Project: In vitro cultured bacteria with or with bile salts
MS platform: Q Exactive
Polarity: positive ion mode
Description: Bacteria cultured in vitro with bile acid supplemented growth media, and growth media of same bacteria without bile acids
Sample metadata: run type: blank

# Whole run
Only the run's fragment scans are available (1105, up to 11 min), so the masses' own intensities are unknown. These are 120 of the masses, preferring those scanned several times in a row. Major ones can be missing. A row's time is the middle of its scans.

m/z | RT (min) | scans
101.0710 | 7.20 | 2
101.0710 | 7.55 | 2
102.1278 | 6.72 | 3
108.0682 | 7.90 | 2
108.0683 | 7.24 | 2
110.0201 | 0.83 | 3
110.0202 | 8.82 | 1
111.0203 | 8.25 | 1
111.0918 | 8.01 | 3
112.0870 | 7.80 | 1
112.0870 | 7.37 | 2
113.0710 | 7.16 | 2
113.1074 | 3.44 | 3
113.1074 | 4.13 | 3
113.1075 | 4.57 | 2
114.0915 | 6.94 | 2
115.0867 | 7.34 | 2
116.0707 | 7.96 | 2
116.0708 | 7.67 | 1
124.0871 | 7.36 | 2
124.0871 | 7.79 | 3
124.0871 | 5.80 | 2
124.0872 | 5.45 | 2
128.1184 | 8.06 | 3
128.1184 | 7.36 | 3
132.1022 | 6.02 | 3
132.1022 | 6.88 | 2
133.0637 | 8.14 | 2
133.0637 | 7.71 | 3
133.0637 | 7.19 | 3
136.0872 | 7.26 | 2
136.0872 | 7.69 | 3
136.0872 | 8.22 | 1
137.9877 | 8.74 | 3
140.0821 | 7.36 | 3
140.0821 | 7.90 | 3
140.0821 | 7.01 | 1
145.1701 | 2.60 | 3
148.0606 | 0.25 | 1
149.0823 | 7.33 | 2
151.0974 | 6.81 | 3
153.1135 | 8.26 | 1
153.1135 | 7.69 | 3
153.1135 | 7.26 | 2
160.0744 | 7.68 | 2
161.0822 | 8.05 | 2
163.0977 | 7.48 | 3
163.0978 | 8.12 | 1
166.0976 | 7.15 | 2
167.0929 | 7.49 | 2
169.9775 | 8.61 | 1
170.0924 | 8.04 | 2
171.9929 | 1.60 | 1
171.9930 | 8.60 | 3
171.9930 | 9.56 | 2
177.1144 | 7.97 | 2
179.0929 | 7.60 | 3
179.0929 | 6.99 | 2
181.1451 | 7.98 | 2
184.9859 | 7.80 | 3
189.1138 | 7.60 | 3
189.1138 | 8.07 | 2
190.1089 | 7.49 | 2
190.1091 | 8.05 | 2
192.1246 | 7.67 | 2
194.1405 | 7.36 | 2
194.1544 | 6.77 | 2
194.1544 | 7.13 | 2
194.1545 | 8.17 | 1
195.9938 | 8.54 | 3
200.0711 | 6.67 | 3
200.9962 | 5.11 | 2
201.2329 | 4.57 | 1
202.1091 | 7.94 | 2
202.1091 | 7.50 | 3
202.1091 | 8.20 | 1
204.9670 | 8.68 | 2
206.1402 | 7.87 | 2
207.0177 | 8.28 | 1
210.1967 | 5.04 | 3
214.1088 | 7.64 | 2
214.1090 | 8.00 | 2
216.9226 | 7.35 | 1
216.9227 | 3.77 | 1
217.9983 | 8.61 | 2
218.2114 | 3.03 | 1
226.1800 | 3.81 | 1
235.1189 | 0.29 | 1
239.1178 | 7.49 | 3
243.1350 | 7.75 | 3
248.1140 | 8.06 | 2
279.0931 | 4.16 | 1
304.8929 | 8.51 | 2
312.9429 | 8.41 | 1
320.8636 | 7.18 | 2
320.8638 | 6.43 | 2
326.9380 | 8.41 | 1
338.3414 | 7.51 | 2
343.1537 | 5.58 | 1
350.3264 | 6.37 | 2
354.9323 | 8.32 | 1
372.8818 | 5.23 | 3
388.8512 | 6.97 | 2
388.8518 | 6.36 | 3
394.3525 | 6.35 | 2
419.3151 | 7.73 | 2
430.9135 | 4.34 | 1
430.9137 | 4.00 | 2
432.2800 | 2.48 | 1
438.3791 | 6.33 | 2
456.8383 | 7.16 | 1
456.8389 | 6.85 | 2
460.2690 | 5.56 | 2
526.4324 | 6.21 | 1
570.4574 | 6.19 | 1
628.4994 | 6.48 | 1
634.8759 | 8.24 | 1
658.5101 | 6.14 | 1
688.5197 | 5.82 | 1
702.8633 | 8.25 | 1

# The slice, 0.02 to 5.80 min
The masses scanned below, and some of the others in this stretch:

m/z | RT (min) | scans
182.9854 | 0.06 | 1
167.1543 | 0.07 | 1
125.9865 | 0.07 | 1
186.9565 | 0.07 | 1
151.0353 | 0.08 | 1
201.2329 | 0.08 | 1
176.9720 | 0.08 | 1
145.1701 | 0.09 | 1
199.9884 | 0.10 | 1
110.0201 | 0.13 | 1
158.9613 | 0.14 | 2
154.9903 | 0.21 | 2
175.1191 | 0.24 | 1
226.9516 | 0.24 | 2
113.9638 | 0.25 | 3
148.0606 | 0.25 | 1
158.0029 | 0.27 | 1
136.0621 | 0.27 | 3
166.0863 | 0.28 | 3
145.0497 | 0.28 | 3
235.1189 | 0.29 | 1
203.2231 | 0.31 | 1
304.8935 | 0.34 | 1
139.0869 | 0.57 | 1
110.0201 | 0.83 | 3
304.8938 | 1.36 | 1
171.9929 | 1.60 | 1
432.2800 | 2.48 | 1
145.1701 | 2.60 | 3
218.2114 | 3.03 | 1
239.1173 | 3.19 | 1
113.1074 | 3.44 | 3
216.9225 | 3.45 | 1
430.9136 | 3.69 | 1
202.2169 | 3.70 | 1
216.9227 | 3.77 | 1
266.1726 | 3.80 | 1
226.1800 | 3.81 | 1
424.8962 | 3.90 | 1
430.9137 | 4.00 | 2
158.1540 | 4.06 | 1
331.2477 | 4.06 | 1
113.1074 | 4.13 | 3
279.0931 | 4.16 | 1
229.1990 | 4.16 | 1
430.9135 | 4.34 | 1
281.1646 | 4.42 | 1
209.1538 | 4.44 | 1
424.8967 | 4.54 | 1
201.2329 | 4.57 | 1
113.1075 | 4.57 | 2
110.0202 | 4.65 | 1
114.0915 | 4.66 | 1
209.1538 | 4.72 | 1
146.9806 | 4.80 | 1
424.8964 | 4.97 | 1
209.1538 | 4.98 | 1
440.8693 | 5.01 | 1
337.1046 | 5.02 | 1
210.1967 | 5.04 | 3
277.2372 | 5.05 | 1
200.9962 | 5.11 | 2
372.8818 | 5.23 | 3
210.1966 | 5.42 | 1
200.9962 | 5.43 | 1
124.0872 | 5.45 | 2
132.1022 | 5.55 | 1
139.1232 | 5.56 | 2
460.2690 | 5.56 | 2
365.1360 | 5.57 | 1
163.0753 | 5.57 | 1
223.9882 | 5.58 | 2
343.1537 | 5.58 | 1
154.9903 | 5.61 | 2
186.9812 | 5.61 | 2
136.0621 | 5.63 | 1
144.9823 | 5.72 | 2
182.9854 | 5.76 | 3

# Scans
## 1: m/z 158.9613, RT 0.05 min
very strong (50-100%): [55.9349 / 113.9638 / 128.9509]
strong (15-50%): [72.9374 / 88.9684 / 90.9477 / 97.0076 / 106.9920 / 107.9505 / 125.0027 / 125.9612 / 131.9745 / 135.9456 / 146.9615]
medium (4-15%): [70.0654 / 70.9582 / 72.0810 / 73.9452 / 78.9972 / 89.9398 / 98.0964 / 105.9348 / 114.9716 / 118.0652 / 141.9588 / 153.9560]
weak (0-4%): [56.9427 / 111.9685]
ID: Likely salt cluster ion.

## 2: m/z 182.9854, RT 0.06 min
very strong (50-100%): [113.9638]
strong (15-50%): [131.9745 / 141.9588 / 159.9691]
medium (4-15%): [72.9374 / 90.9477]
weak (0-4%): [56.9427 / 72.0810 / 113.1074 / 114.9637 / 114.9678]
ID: Likely inorganic or metal-containing ion.

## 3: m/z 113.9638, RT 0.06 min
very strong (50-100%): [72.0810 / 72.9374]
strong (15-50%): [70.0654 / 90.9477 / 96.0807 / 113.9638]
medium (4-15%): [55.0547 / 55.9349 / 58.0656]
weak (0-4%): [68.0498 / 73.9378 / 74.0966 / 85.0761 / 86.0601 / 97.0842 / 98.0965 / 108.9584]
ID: Likely iron adduct ion: FeC2H4NO+. A better scan would help confirm this.

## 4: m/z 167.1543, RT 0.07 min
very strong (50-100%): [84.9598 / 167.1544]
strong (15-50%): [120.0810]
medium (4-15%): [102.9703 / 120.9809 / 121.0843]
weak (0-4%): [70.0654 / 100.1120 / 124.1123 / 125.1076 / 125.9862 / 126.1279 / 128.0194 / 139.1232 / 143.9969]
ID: Best ion formula, uncertain: C10H19N2+. Possibly formed in the source.

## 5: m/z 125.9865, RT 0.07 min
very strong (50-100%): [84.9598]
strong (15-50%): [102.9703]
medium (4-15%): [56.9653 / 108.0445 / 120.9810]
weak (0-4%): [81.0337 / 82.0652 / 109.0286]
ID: Likely calcium adduct ion: CaC3H4NO2+.

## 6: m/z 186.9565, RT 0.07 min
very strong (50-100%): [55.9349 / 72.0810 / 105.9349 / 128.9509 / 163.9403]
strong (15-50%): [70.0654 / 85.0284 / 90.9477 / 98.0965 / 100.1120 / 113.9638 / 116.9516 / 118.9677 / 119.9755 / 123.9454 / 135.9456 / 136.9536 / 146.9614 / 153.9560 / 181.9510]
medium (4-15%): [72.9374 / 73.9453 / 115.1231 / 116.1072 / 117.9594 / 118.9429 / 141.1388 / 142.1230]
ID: Likely inorganic or metal-containing ion.

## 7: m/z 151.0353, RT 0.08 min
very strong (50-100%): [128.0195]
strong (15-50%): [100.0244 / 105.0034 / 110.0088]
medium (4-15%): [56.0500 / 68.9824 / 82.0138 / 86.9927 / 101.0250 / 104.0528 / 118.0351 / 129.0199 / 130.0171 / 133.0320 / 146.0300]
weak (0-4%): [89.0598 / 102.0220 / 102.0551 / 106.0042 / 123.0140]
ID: Likely magnesium adduct ion: MgC5H7N2O2+.

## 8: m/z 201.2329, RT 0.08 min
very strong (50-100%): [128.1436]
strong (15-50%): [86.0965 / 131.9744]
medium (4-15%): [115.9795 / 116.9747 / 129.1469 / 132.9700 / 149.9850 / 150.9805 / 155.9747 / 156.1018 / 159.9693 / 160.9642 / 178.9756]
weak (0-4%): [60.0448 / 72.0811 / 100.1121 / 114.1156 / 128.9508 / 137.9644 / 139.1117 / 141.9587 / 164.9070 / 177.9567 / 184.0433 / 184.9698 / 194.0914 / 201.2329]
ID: C12H29N2+; most likely C12H28N2 as [M+H]+. No structure assigned. Class: Organonitrogen compounds.
Candidates for C12H28N2 [M+H]+, with the chance of each:
  0.10 N,N,N',N'-tetraethylbutane-1,4-diamine, CCN(CC)CCCCN(CC)CC
  0.90 other
Peaks:
  m/z 86.0965 C5H12N+
  m/z 128.1436 C8H18N+ (C4H11N lost)
  m/z 201.2329 C12H29N2+ (precursor)

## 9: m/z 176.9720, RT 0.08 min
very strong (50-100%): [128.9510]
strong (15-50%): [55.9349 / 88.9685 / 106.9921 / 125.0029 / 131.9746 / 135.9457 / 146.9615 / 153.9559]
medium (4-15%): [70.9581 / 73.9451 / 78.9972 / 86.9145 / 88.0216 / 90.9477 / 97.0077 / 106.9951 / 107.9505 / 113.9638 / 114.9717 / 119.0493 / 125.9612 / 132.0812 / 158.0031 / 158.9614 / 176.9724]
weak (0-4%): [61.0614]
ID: Likely inorganic or metal-containing ion.

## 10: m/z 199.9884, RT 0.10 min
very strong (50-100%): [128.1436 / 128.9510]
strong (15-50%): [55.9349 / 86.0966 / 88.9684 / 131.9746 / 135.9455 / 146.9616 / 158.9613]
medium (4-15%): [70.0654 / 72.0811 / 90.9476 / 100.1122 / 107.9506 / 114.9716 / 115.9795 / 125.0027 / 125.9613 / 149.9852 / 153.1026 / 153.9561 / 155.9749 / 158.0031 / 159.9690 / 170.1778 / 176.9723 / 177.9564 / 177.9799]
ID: Likely inorganic or metal-containing ion.

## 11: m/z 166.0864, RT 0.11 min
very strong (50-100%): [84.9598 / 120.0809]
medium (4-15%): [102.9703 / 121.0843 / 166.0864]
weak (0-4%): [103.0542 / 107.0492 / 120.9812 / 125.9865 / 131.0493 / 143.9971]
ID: Tentatively Phenylalanine, NC(Cc1ccccc1)C(=O)O (C9H11NO2, [M+H]+).
Candidates for C9H11NO2 [M+H]+, with the chance of each:
  0.50 Phenylalanine, NC(Cc1ccccc1)C(=O)O
  0.50 other
Peaks:
  m/z 120.0809 C8H10N+ (CH2O2 lost)
  m/z 166.0864 C9H12NO2+ (precursor)

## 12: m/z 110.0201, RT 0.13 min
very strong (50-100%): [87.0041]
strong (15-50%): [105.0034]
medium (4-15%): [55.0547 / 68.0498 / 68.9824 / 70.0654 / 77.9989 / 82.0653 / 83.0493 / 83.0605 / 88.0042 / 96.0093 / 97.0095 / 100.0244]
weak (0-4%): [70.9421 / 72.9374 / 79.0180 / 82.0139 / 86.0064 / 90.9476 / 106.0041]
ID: Likely inorganic or metal-containing ion.

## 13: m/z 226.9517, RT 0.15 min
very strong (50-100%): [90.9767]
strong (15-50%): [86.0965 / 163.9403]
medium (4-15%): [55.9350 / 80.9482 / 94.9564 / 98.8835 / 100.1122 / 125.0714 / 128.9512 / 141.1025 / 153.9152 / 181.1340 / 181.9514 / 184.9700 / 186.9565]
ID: Likely salt cluster ion.

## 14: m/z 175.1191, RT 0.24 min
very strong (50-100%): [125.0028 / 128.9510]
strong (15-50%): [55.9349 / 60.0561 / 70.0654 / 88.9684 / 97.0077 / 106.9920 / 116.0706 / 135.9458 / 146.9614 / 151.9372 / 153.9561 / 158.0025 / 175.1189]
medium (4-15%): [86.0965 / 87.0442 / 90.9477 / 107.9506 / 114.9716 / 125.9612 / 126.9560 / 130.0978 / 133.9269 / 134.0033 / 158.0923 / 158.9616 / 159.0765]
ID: Composition C6H15N4O2+; not identified further. Some main peaks are unassigned, so the spectrum may be mixed.

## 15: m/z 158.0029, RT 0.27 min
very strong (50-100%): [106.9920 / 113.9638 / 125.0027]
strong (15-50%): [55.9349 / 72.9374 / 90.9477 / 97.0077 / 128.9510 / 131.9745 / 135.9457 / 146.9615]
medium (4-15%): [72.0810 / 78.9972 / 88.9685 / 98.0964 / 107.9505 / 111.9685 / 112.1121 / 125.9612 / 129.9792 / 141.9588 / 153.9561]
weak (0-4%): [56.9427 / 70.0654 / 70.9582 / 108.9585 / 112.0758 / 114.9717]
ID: Likely inorganic or metal-containing ion. A better scan would help confirm this.

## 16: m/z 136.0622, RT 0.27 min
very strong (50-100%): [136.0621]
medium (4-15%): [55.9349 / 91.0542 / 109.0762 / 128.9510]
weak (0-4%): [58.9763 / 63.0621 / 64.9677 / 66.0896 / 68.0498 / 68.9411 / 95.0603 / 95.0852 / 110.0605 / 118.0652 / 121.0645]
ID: Best ion formula, uncertain: C5H6N5+.

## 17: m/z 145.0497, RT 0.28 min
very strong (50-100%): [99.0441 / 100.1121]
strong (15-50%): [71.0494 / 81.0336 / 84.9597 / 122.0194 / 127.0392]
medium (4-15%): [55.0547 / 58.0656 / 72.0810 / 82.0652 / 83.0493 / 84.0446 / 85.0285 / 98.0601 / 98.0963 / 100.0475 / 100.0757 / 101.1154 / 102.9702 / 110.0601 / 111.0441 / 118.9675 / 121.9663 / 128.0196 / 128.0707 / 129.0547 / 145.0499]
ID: Composition C6H9O4+; not identified further. Some main peaks are unassigned, so the spectrum may be mixed.

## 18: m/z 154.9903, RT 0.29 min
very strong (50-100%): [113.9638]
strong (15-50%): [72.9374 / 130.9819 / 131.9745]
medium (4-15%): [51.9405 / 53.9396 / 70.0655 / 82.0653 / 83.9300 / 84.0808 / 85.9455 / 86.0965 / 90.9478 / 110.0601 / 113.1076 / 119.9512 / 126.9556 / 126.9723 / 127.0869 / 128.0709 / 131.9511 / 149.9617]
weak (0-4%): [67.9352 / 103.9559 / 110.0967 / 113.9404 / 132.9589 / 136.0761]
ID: Likely inorganic or metal-containing ion.

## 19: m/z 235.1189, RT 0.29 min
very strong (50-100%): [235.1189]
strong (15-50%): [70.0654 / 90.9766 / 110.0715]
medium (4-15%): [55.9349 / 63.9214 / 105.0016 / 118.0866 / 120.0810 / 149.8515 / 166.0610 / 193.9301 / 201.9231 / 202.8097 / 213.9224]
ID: Composition C11H15N4O2+; not identified further.

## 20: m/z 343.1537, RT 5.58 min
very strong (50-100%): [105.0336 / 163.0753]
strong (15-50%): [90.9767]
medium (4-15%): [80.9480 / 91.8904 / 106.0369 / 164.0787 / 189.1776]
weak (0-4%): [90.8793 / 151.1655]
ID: Best ion formula, uncertain: C20H23O5+. This ion alone may not settle the call.
Peaks:
  m/z 105.0336 C7H5O+
  m/z 163.0753 C10H11O2+

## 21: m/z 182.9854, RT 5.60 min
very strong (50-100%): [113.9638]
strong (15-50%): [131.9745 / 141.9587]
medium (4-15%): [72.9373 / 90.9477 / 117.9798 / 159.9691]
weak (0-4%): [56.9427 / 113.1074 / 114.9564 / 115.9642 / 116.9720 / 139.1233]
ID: Likely inorganic or metal-containing ion.

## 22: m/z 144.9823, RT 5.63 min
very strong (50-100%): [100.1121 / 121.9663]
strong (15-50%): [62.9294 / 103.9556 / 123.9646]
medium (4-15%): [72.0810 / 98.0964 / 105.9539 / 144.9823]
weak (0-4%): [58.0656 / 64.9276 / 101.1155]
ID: Likely inorganic or metal-containing ion. A better scan would help confirm this.

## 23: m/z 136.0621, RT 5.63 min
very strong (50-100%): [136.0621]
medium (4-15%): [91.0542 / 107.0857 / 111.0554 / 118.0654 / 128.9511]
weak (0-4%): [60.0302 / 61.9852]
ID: Best ion formula, uncertain: C5H6N5+. A better scan would help confirm this.

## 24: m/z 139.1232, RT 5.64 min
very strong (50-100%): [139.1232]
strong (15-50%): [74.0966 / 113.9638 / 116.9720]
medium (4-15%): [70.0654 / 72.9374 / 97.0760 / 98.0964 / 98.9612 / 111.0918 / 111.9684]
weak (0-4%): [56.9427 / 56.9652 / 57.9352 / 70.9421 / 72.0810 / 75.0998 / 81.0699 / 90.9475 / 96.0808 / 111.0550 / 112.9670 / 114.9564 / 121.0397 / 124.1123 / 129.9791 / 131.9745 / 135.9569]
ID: Best ion formula, uncertain: C8H15N2+. This spectrum alone may not be enough to confirm it.

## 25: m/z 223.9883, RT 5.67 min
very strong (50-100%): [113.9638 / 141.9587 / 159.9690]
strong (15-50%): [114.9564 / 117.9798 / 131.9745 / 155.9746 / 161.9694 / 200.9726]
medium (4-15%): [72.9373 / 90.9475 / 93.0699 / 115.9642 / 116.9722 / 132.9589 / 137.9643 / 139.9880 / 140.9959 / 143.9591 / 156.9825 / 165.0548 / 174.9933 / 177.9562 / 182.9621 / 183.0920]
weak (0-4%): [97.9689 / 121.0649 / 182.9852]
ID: Likely inorganic or metal-containing ion.

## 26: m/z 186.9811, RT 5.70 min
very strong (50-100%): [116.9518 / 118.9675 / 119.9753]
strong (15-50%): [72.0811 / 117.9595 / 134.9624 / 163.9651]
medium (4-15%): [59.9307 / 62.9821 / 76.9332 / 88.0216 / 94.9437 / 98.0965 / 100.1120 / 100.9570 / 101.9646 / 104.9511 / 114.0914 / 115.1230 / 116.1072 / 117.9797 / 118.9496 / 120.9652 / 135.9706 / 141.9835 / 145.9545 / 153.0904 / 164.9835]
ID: Likely inorganic or metal-containing ion.

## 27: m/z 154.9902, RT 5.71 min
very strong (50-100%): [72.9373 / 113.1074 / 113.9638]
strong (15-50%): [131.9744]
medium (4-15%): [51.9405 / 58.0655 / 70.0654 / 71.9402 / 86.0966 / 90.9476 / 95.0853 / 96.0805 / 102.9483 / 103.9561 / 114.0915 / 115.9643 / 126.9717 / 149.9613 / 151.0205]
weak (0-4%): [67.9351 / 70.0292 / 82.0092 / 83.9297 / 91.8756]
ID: Likely inorganic or metal-containing ion.

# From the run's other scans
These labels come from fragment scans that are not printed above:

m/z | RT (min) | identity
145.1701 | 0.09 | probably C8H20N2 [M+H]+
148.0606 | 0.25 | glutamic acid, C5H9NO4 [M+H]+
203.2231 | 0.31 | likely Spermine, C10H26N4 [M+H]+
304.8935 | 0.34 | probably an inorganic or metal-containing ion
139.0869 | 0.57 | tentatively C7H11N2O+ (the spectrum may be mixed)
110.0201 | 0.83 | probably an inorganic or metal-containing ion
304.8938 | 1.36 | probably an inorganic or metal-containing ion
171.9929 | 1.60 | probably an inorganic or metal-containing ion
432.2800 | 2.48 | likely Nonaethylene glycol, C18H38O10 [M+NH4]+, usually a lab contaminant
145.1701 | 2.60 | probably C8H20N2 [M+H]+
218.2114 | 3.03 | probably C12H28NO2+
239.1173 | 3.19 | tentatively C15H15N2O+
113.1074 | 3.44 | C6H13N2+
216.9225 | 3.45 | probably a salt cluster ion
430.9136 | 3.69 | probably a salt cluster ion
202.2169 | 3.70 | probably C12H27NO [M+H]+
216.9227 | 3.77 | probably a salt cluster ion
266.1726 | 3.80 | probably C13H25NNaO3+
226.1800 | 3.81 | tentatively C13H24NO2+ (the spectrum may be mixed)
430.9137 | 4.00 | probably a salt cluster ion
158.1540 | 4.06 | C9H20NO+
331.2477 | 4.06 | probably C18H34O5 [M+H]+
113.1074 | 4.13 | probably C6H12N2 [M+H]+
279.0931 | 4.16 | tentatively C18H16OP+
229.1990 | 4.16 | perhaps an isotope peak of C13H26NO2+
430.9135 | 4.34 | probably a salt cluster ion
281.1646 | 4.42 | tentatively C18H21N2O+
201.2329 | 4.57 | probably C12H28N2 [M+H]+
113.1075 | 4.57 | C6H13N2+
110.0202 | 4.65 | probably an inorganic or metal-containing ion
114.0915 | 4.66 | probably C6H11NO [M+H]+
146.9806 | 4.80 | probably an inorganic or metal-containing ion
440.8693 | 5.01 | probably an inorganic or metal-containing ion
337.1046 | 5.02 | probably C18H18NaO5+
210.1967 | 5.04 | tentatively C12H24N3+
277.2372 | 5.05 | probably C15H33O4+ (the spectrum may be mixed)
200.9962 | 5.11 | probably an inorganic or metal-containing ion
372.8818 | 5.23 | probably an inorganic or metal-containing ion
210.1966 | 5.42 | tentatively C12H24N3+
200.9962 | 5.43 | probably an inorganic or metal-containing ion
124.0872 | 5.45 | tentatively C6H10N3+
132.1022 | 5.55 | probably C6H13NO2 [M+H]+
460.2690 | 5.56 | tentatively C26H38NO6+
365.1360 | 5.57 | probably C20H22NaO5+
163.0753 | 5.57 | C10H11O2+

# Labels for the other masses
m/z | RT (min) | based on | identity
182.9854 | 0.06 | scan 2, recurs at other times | probably an inorganic or metal-containing ion (perhaps background, or a peak's tail)
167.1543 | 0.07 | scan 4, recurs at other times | tentatively C10H19N2+ (perhaps background, or a peak's tail)
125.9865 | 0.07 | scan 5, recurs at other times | probably a calcium adduct ion (perhaps background, or a peak's tail)
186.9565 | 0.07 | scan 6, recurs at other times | probably an inorganic or metal-containing ion (perhaps background, or a peak's tail)
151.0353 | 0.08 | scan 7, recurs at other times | probably a magnesium adduct ion (perhaps background, or a peak's tail)
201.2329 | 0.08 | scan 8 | probably C12H28N2 [M+H]+
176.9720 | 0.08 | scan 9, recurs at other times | probably an inorganic or metal-containing ion (perhaps background, or a peak's tail)
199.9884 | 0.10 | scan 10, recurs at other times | probably an inorganic or metal-containing ion (perhaps background, or a peak's tail)
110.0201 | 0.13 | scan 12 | probably an inorganic or metal-containing ion
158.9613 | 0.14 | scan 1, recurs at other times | probably a salt cluster ion (perhaps background, or a peak's tail)
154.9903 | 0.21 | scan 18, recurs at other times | probably an inorganic or metal-containing ion (perhaps background, or a peak's tail)
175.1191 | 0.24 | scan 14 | probably C6H15N4O2+ (the spectrum may be mixed)
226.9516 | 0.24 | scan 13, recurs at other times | probably a salt cluster ion (perhaps background, or a peak's tail)
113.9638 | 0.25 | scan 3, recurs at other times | probably an iron adduct ion (perhaps background, or a peak's tail)
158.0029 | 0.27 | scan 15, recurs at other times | probably an inorganic or metal-containing ion (perhaps background, or a peak's tail)
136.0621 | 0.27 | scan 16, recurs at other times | tentatively C5H6N5+ (perhaps background, or a peak's tail)
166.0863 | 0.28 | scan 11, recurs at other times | tentatively Phenylalanine, C9H11NO2 [M+H]+ (perhaps background, or a peak's tail)
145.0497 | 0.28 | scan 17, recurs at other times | probably C6H9O4+ (the spectrum may be mixed) (perhaps background, or a peak's tail)
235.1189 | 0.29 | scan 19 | probably C11H15N4O2+
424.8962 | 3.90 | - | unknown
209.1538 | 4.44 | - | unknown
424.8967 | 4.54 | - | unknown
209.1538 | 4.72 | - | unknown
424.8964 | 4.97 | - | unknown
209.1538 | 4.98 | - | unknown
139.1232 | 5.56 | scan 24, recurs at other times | tentatively C8H15N2+ (perhaps background, or a peak's tail)
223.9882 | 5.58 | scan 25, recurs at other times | probably an inorganic or metal-containing ion (perhaps background, or a peak's tail)
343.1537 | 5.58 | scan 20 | tentatively C20H23O5+
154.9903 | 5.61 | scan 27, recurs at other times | probably an inorganic or metal-containing ion (perhaps background, or a peak's tail)
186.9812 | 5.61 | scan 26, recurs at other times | probably an inorganic or metal-containing ion (perhaps background, or a peak's tail)
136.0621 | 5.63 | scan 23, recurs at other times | tentatively C5H6N5+ (perhaps background, or a peak's tail)
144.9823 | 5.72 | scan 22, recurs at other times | probably an inorganic or metal-containing ion (perhaps background, or a peak's tail)
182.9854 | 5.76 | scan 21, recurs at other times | probably an inorganic or metal-containing ion (perhaps background, or a peak's tail)